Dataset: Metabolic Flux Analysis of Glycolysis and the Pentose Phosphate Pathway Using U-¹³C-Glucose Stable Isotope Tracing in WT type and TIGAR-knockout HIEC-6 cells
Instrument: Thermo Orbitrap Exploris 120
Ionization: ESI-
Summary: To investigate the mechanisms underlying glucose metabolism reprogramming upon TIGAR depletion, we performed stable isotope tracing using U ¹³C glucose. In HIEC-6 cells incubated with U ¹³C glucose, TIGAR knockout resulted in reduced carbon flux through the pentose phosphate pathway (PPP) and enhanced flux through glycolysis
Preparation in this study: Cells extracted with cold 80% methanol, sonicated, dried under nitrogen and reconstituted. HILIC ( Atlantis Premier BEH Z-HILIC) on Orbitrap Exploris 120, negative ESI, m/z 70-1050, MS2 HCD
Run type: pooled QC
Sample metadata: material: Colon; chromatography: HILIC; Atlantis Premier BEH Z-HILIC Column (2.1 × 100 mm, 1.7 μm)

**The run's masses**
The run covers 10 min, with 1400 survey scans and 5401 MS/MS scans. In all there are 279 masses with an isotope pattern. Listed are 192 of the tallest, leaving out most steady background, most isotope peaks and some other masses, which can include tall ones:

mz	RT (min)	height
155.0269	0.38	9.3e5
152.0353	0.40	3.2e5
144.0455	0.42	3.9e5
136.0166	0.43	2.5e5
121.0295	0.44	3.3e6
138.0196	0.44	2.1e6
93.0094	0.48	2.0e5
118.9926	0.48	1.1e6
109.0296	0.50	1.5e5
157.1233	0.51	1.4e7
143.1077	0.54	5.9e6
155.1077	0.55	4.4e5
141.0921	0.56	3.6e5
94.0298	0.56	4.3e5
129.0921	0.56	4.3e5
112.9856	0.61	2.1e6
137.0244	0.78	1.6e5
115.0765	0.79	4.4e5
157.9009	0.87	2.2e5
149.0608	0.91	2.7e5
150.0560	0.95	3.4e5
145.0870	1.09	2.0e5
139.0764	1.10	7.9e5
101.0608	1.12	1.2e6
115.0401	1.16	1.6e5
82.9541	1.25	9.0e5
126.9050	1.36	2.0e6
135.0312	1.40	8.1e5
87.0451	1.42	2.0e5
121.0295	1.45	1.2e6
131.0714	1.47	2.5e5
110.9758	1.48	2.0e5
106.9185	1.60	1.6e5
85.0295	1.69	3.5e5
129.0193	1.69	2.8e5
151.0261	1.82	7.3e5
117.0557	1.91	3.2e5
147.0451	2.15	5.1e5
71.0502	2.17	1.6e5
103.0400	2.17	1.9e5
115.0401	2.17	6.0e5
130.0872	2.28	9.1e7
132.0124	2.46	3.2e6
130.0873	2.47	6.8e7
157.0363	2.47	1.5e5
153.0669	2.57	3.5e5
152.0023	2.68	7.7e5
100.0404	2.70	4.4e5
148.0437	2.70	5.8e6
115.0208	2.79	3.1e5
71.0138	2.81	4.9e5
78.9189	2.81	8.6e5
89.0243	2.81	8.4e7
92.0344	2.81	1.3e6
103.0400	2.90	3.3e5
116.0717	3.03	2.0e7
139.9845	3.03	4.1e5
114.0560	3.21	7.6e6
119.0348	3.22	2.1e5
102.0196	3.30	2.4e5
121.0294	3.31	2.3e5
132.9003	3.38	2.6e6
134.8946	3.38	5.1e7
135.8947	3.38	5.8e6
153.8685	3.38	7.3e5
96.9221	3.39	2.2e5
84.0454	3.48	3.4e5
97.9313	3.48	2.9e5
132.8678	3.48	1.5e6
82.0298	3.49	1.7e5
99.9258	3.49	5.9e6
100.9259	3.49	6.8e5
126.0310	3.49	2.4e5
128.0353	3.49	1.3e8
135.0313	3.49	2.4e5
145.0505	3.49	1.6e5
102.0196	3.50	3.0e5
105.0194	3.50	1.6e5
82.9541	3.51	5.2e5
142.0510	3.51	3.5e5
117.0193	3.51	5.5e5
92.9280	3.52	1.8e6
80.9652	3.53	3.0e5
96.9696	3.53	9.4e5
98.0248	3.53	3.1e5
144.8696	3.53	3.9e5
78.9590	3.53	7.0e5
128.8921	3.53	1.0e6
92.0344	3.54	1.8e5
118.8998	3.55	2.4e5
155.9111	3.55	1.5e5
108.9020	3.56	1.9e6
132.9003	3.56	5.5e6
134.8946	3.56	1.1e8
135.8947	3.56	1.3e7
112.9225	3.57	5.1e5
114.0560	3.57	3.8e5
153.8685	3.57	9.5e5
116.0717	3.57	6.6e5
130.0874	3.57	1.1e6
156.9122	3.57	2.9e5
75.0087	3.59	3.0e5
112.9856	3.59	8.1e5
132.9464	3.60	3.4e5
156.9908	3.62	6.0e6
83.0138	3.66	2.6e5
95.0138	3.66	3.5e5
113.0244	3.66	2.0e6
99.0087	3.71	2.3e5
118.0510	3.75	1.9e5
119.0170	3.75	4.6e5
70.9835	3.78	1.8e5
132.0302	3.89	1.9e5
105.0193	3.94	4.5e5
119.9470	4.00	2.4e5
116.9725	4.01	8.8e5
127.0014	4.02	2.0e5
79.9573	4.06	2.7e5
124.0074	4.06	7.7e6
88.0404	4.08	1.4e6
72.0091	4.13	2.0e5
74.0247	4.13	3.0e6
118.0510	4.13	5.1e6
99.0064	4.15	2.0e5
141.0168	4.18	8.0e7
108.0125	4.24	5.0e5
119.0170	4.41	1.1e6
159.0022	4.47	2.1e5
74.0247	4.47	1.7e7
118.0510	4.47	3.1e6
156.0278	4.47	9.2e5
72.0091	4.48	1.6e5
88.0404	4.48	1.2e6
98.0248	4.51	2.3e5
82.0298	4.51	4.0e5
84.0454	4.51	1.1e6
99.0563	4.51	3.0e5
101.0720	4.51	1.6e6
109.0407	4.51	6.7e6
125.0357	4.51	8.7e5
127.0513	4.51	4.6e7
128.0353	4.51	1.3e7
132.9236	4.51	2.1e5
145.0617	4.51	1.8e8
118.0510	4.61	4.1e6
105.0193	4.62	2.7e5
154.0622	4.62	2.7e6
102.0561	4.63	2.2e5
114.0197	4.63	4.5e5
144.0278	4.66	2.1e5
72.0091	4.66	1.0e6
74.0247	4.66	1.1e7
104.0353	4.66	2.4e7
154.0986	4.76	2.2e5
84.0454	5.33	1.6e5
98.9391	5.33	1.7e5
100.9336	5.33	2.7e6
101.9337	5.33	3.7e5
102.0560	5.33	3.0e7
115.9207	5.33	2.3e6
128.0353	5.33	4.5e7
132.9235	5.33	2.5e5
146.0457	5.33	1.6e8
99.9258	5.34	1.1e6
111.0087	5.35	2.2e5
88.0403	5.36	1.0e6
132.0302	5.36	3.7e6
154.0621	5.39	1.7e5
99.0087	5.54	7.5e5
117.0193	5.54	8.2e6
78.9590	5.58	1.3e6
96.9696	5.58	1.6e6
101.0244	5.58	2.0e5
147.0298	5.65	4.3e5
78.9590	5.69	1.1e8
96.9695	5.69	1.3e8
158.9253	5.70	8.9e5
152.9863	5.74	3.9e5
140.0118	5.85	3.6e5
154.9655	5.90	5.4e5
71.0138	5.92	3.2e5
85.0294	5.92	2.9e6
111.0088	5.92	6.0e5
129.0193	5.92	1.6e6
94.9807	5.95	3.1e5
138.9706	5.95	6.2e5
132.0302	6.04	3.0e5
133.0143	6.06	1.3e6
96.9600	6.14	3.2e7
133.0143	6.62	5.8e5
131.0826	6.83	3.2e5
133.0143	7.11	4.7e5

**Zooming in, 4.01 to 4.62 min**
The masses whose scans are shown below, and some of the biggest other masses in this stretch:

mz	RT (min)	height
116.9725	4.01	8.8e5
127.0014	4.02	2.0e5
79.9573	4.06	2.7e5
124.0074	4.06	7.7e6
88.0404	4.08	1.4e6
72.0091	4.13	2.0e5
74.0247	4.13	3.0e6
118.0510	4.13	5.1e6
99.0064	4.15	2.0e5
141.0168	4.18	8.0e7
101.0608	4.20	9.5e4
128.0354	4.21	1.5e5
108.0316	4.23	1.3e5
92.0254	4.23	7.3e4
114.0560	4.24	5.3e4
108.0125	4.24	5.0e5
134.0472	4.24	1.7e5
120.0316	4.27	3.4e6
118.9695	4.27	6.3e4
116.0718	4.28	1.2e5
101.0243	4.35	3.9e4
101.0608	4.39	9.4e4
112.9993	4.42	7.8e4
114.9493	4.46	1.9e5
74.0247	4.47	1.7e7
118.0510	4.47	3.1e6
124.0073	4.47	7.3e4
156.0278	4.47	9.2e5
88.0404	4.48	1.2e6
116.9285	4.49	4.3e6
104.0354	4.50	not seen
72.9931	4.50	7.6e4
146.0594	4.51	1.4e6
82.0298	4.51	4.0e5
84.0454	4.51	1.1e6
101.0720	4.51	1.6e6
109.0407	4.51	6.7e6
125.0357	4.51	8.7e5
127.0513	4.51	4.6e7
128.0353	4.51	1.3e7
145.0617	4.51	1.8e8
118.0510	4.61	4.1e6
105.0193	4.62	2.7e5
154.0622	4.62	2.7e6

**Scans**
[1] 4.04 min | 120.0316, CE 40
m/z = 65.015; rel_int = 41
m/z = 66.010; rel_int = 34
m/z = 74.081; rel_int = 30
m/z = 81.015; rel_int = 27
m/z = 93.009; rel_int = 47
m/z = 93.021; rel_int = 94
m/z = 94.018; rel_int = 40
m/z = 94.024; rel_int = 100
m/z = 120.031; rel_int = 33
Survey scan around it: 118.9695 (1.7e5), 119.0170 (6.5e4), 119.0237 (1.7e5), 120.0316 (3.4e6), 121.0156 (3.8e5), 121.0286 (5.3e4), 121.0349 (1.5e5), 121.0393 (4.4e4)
C4H2N5-; most likely C4H3N5 as [M-H]-. No structure assigned. Much of the strong signal is not assigned to this ion.

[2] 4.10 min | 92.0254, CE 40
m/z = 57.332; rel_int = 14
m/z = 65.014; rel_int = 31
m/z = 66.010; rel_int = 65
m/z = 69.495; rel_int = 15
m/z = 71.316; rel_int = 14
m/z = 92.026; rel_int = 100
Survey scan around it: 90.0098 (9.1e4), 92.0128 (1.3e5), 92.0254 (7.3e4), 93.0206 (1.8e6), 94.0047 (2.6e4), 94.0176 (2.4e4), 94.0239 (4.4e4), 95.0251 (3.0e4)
C4H2N3-; most likely C4H3N3 as [M-H]-. No structure assigned. The spectrum may be mixed.
Peak formulas, by exact mass:
- 92.026: precursor
- 65.014: C3HN2- (HCN lost)

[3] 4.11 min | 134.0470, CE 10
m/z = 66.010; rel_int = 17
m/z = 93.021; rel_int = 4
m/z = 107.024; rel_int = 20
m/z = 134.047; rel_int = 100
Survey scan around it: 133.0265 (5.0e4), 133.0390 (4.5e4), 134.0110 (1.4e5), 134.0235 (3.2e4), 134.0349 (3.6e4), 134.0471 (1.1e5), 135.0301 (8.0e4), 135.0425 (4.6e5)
Composition C5H4N5-; not identified further.

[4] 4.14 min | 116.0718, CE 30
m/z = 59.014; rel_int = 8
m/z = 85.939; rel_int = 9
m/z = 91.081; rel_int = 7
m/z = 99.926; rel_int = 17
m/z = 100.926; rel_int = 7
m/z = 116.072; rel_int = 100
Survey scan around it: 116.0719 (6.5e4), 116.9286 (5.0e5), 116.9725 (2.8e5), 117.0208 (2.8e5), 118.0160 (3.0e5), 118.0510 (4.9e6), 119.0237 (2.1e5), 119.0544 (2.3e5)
Best ion formula, uncertain: C5H10NO2-.

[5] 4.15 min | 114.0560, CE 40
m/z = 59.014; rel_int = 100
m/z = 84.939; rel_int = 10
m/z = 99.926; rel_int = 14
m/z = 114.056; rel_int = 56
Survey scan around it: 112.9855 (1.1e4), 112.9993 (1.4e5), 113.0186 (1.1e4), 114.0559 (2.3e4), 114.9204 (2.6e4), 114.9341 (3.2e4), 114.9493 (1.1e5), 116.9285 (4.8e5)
Composition C5H8NO2-; not identified further.
Peak formulas, by exact mass:
- 114.056: precursor
- 59.014: C2H3O2- (C3H5N lost)

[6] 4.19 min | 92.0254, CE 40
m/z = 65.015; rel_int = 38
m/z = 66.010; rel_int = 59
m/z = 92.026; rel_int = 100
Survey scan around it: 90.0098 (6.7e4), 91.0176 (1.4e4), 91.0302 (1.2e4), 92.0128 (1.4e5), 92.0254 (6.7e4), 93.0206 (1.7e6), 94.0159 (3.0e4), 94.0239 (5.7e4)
C4H2N3-; most likely C4H3N3 as [M-H]-. No structure assigned.
Peak formulas, by exact mass:
- 92.026: precursor
- 65.015: C3HN2- (HCN lost)

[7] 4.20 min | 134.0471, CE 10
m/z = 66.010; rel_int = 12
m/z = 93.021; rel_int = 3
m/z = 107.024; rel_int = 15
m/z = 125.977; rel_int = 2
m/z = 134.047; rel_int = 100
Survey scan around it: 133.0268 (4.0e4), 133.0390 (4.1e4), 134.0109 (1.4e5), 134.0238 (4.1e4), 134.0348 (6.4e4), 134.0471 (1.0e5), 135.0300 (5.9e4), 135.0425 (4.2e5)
Composition C5H4N5-; not identified further.

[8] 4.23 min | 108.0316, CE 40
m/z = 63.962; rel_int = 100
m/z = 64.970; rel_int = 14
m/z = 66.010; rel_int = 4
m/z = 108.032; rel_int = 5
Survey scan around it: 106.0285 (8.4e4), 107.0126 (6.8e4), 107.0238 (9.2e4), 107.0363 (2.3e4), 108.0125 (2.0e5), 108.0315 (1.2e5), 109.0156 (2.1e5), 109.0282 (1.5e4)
Best ion formula, uncertain: C3H2N5-. A better scan would help confirm this. Much of the strong signal is not assigned to this ion. The spectrum may be mixed.

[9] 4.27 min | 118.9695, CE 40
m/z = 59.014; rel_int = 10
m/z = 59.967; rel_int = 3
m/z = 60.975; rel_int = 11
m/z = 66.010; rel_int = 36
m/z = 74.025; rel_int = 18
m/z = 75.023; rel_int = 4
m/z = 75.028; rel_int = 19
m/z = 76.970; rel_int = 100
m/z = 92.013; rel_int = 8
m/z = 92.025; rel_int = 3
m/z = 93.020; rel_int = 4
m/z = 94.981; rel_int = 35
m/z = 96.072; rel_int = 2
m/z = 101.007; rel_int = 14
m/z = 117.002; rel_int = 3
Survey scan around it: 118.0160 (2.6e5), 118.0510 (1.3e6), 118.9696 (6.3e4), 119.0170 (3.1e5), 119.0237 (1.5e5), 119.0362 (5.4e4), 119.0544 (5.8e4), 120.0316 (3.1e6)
Likely inorganic or metal-containing ion. The spectrum may be mixed.

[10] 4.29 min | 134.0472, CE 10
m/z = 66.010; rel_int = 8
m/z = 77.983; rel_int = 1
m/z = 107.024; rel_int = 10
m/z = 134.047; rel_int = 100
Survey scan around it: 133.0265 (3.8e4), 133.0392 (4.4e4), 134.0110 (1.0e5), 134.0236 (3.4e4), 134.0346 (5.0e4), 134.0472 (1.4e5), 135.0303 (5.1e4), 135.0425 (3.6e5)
Composition C5H4N5-; not identified further.

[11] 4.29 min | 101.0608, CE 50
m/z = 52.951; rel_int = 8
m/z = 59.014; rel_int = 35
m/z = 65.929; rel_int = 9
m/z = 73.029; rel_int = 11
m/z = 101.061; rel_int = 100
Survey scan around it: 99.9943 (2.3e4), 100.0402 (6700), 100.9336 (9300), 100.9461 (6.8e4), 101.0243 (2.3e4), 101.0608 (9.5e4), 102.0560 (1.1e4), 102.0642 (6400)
C5H9O2-; most likely C5H10O2 as [M-H]-. No structure assigned.
Candidates for C5H10O2 [M-H]-, with the chance of each:
- 5% 2,3-dimethylcyclopropane-1,1-diol, CC1C(C)C1(O)O
- 5% 2-methylcyclobutane-1,1-diol, CC1CCC1(O)O
- 4% 3,3-dimethylcyclopropane-1,2-diol, CC1(C)C(O)C1O (in silico)
- 86% something else
Peak formulas, by exact mass:
- 101.061: precursor
- 73.029: C3H5O2- (C2H4 lost)
- 59.014: C2H3O2- (C3H6 lost)

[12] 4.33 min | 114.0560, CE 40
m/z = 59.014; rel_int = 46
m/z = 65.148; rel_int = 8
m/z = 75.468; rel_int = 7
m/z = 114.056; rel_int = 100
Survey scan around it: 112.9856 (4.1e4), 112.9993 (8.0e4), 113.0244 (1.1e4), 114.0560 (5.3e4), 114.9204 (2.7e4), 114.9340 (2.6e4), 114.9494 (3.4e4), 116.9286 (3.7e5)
Best ion formula, uncertain: C5H8NO2-. A better scan would help confirm this.
Peak formulas, by exact mass:
- 114.056: precursor
- 59.014: C2H3O2- (C3H5N lost)

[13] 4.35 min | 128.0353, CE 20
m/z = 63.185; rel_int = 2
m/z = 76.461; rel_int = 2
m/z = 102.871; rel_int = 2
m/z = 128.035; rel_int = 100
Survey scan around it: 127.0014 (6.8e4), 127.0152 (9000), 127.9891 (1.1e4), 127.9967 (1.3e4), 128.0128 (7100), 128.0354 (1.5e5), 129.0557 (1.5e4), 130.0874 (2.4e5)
Composition C5H6NO3-; not identified further. A better scan would help confirm this.

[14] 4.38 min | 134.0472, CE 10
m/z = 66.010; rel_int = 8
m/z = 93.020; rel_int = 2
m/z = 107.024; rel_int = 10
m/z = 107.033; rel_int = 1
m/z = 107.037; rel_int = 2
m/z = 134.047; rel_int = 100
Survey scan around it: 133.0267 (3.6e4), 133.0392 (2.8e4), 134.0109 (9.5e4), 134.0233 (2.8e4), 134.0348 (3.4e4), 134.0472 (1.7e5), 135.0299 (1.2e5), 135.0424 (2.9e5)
Composition C5H4N5-; not identified further.
Peak formulas, by exact mass:
- 134.047: precursor
- 107.037: C4H3N4- (HCN lost)

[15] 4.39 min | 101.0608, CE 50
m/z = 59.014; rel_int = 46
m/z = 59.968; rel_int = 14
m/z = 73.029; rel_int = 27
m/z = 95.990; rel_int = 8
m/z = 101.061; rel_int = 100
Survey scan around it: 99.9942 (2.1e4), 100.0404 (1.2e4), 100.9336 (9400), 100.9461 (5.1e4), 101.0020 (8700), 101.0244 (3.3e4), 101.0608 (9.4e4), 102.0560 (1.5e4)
C5H9O2-; most likely C5H10O2 as [M-H]-. No structure assigned.
Candidates for C5H10O2 [M-H]-, with the chance of each:
- 28% 2-methylcyclobutane-1,1-diol, CC1CCC1(O)O
- 5% 2,3-dimethylcyclopropane-1,1-diol, CC1C(C)C1(O)O
- 67% something else
Peak formulas, by exact mass:
- 101.061: precursor
- 73.029: C3H5O2- (C2H4 lost)
- 59.014: C2H3O2- (C3H6 lost)

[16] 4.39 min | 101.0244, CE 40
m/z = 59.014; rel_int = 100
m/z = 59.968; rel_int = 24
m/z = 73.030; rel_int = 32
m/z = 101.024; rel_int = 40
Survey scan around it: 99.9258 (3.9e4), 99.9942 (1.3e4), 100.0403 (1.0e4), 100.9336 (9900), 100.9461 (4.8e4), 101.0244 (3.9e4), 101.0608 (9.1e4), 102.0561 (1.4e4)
Composition C4H5O3-; not identified further.
Peak formulas, by exact mass:
- 101.024: precursor
- 73.030: C3H5O2- (CO lost)
- 59.014: C2H3O2- (C2H2O lost)

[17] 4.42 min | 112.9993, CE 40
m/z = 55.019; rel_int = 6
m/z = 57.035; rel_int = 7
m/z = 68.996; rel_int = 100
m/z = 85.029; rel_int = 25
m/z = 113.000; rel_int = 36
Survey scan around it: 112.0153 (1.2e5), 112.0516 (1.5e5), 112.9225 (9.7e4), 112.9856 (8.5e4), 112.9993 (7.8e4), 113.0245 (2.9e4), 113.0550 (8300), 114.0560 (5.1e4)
Best ion formula, uncertain: C3HN2O3-. Much of the strong signal is not assigned to this ion. The spectrum may be mixed.

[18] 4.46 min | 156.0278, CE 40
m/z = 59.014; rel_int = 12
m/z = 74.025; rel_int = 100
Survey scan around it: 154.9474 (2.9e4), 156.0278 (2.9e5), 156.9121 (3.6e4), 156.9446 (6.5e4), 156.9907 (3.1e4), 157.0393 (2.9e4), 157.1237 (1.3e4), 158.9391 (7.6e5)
[M-H+HCOONa]- of C3H7NO2; best candidate, uncertain: beta-Alanine, NCCC(=O)O. Another ion of the same compound would help confirm this.
Peak formulas, by exact mass:
- 74.025: C2H4NO2- (C2H3NaO2 lost)
- 59.014: C2H3O2- (C2H4NNaO2 lost)

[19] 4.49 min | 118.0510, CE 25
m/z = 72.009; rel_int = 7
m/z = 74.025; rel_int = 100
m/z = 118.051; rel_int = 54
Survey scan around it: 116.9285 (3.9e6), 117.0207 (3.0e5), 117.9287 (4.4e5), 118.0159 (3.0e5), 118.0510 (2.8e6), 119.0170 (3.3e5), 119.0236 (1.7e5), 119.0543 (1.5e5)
Best structure, with high confidence: threonine, CC(O)C(N)C(=O)O (C4H9NO3, [M-H]-). Likely class: Carboxylic acids and derivatives.
Candidates for C4H9NO3 [M-H]-, with the chance of each:
- 93% threonine, CC(O)C(N)C(=O)O
- 7% something else
Peak formulas, by exact mass:
- 118.051: precursor
- 74.025: C2H4NO2- glycinate
- 72.009: C2H2NO2- (C2H6O lost)

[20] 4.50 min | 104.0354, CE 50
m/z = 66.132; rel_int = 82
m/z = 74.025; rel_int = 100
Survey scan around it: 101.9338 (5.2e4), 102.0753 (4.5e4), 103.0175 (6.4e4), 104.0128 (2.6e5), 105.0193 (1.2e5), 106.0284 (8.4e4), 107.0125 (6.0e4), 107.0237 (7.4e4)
[M-H]- of C3H7NO3, probably SERINE, NC(CO)C(=O)O. Likely class: Carboxylic acids and derivatives. A better scan would help confirm this.
Candidates for C3H7NO3 [M-H]-, with the chance of each:
- 85% SERINE, NC(CO)C(=O)O
- 15% something else
Peak formulas, by exact mass:
- 74.025: C2H4NO2- glycinate

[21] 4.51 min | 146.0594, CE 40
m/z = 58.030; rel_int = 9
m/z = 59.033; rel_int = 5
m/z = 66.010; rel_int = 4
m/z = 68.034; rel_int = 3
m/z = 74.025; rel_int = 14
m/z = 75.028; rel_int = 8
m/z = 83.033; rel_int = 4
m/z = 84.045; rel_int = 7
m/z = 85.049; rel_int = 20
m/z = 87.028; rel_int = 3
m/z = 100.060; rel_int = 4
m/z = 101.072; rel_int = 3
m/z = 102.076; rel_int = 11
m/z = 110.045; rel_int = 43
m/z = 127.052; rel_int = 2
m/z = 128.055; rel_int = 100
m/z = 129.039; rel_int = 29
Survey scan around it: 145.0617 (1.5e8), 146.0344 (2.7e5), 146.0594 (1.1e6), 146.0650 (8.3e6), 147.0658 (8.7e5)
Small ions: 84.045 C4H6NO-, 58.030 C2H4NO-. The spectrum may be mixed.

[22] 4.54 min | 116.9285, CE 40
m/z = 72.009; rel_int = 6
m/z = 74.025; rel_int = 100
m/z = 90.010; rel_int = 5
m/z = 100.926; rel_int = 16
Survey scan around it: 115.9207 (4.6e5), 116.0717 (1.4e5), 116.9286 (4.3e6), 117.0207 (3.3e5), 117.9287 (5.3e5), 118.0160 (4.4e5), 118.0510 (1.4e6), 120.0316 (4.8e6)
Likely inorganic or metal-containing ion. A better scan would help confirm this.

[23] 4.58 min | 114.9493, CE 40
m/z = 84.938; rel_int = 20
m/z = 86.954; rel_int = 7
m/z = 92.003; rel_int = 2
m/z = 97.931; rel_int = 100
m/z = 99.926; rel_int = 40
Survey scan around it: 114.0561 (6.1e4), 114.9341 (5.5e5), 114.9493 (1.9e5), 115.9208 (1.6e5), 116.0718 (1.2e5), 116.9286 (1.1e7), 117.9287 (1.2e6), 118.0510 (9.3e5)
Likely inorganic or metal-containing ion. The spectrum may be mixed.

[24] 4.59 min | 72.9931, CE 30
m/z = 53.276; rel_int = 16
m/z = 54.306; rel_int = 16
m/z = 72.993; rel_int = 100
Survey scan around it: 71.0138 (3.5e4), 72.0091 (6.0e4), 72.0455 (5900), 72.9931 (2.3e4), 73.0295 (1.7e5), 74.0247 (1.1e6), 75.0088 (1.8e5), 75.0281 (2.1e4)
Composition C2HO3-; not identified further. Another ion of the same compound would help confirm this. The spectrum may be mixed.

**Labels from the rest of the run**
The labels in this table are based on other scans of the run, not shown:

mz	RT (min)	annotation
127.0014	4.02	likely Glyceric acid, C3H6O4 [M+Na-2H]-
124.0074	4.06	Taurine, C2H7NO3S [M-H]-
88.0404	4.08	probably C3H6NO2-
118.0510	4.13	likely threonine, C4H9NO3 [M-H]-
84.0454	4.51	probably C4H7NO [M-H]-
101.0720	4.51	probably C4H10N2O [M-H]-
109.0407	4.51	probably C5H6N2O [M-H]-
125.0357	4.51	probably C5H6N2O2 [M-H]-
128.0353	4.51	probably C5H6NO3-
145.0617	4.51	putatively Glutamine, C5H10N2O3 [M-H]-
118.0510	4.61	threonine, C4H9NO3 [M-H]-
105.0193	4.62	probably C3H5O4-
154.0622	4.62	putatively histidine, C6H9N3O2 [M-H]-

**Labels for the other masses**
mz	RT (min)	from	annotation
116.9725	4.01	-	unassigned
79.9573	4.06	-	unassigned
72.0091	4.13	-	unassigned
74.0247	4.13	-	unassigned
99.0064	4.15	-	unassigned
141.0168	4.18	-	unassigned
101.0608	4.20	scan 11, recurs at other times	probably C5H10O2 [M-H]- (perhaps background, or a peak's tail)
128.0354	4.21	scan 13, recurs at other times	probably C5H6NO3- (perhaps background, or a peak's tail)
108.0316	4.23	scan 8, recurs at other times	tentatively C3H2N5- (the spectrum may be mixed) (perhaps background, or a peak's tail)
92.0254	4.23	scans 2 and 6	probably C4H3N3 [M-H]- (the spectrum may be mixed)
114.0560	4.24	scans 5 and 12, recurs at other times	C5H8NO2- (perhaps background, or a peak's tail)
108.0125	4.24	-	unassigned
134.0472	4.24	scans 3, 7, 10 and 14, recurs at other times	C5H4N5- (perhaps background, or a peak's tail)
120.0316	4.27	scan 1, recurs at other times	probably C4H3N5 [M-H]- (the spectrum may be mixed) (perhaps background, or a peak's tail)
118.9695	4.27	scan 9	probably an inorganic or metal-containing ion
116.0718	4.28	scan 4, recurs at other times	tentatively C5H10NO2- (perhaps background, or a peak's tail)
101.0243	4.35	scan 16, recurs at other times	C4H5O3- (perhaps background, or a peak's tail)
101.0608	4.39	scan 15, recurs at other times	probably C5H10O2 [M-H]- (perhaps background, or a peak's tail)
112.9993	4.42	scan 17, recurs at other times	tentatively C3HN2O3- (the spectrum may be mixed) (perhaps background, or a peak's tail)
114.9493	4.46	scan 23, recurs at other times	probably an inorganic or metal-containing ion (perhaps background, or a peak's tail)
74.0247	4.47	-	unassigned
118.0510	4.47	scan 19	threonine, C4H9NO3 [M-H]-
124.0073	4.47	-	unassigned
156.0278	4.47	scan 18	tentatively beta-Alanine, C3H7NO2 [M-H+HCOONa]-
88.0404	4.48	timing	probably [M-H]- of the molecule that gives 156.0278 (tentatively beta-Alanine)
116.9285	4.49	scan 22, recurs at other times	probably an inorganic or metal-containing ion (perhaps background, or a peak's tail)
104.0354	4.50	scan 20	likely SERINE, C3H7NO3 [M-H]- (not in the survey scan, so doubtful)
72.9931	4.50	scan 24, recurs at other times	probably C2HO3- (the spectrum may be mixed) (perhaps background, or a peak's tail)
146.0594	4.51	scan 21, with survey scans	probably an isotope peak of 145.0617
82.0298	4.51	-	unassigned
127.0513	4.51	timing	probably [M-H-H2O]- of the molecule that gives 145.0617 (putatively Glutamine)

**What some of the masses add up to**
- At 4.47 min, 2 masses probably come from one molecule, tentatively beta-Alanine (C3H7NO2): 156.0278 [M-H+HCOONa]- and 88.0404 [M-H]-.
- At 4.51 min, 2 masses probably come from one molecule, putatively Glutamine (C5H10N2O3): 145.0617 [M-H]- and 127.0513 [M-H-H2O]-.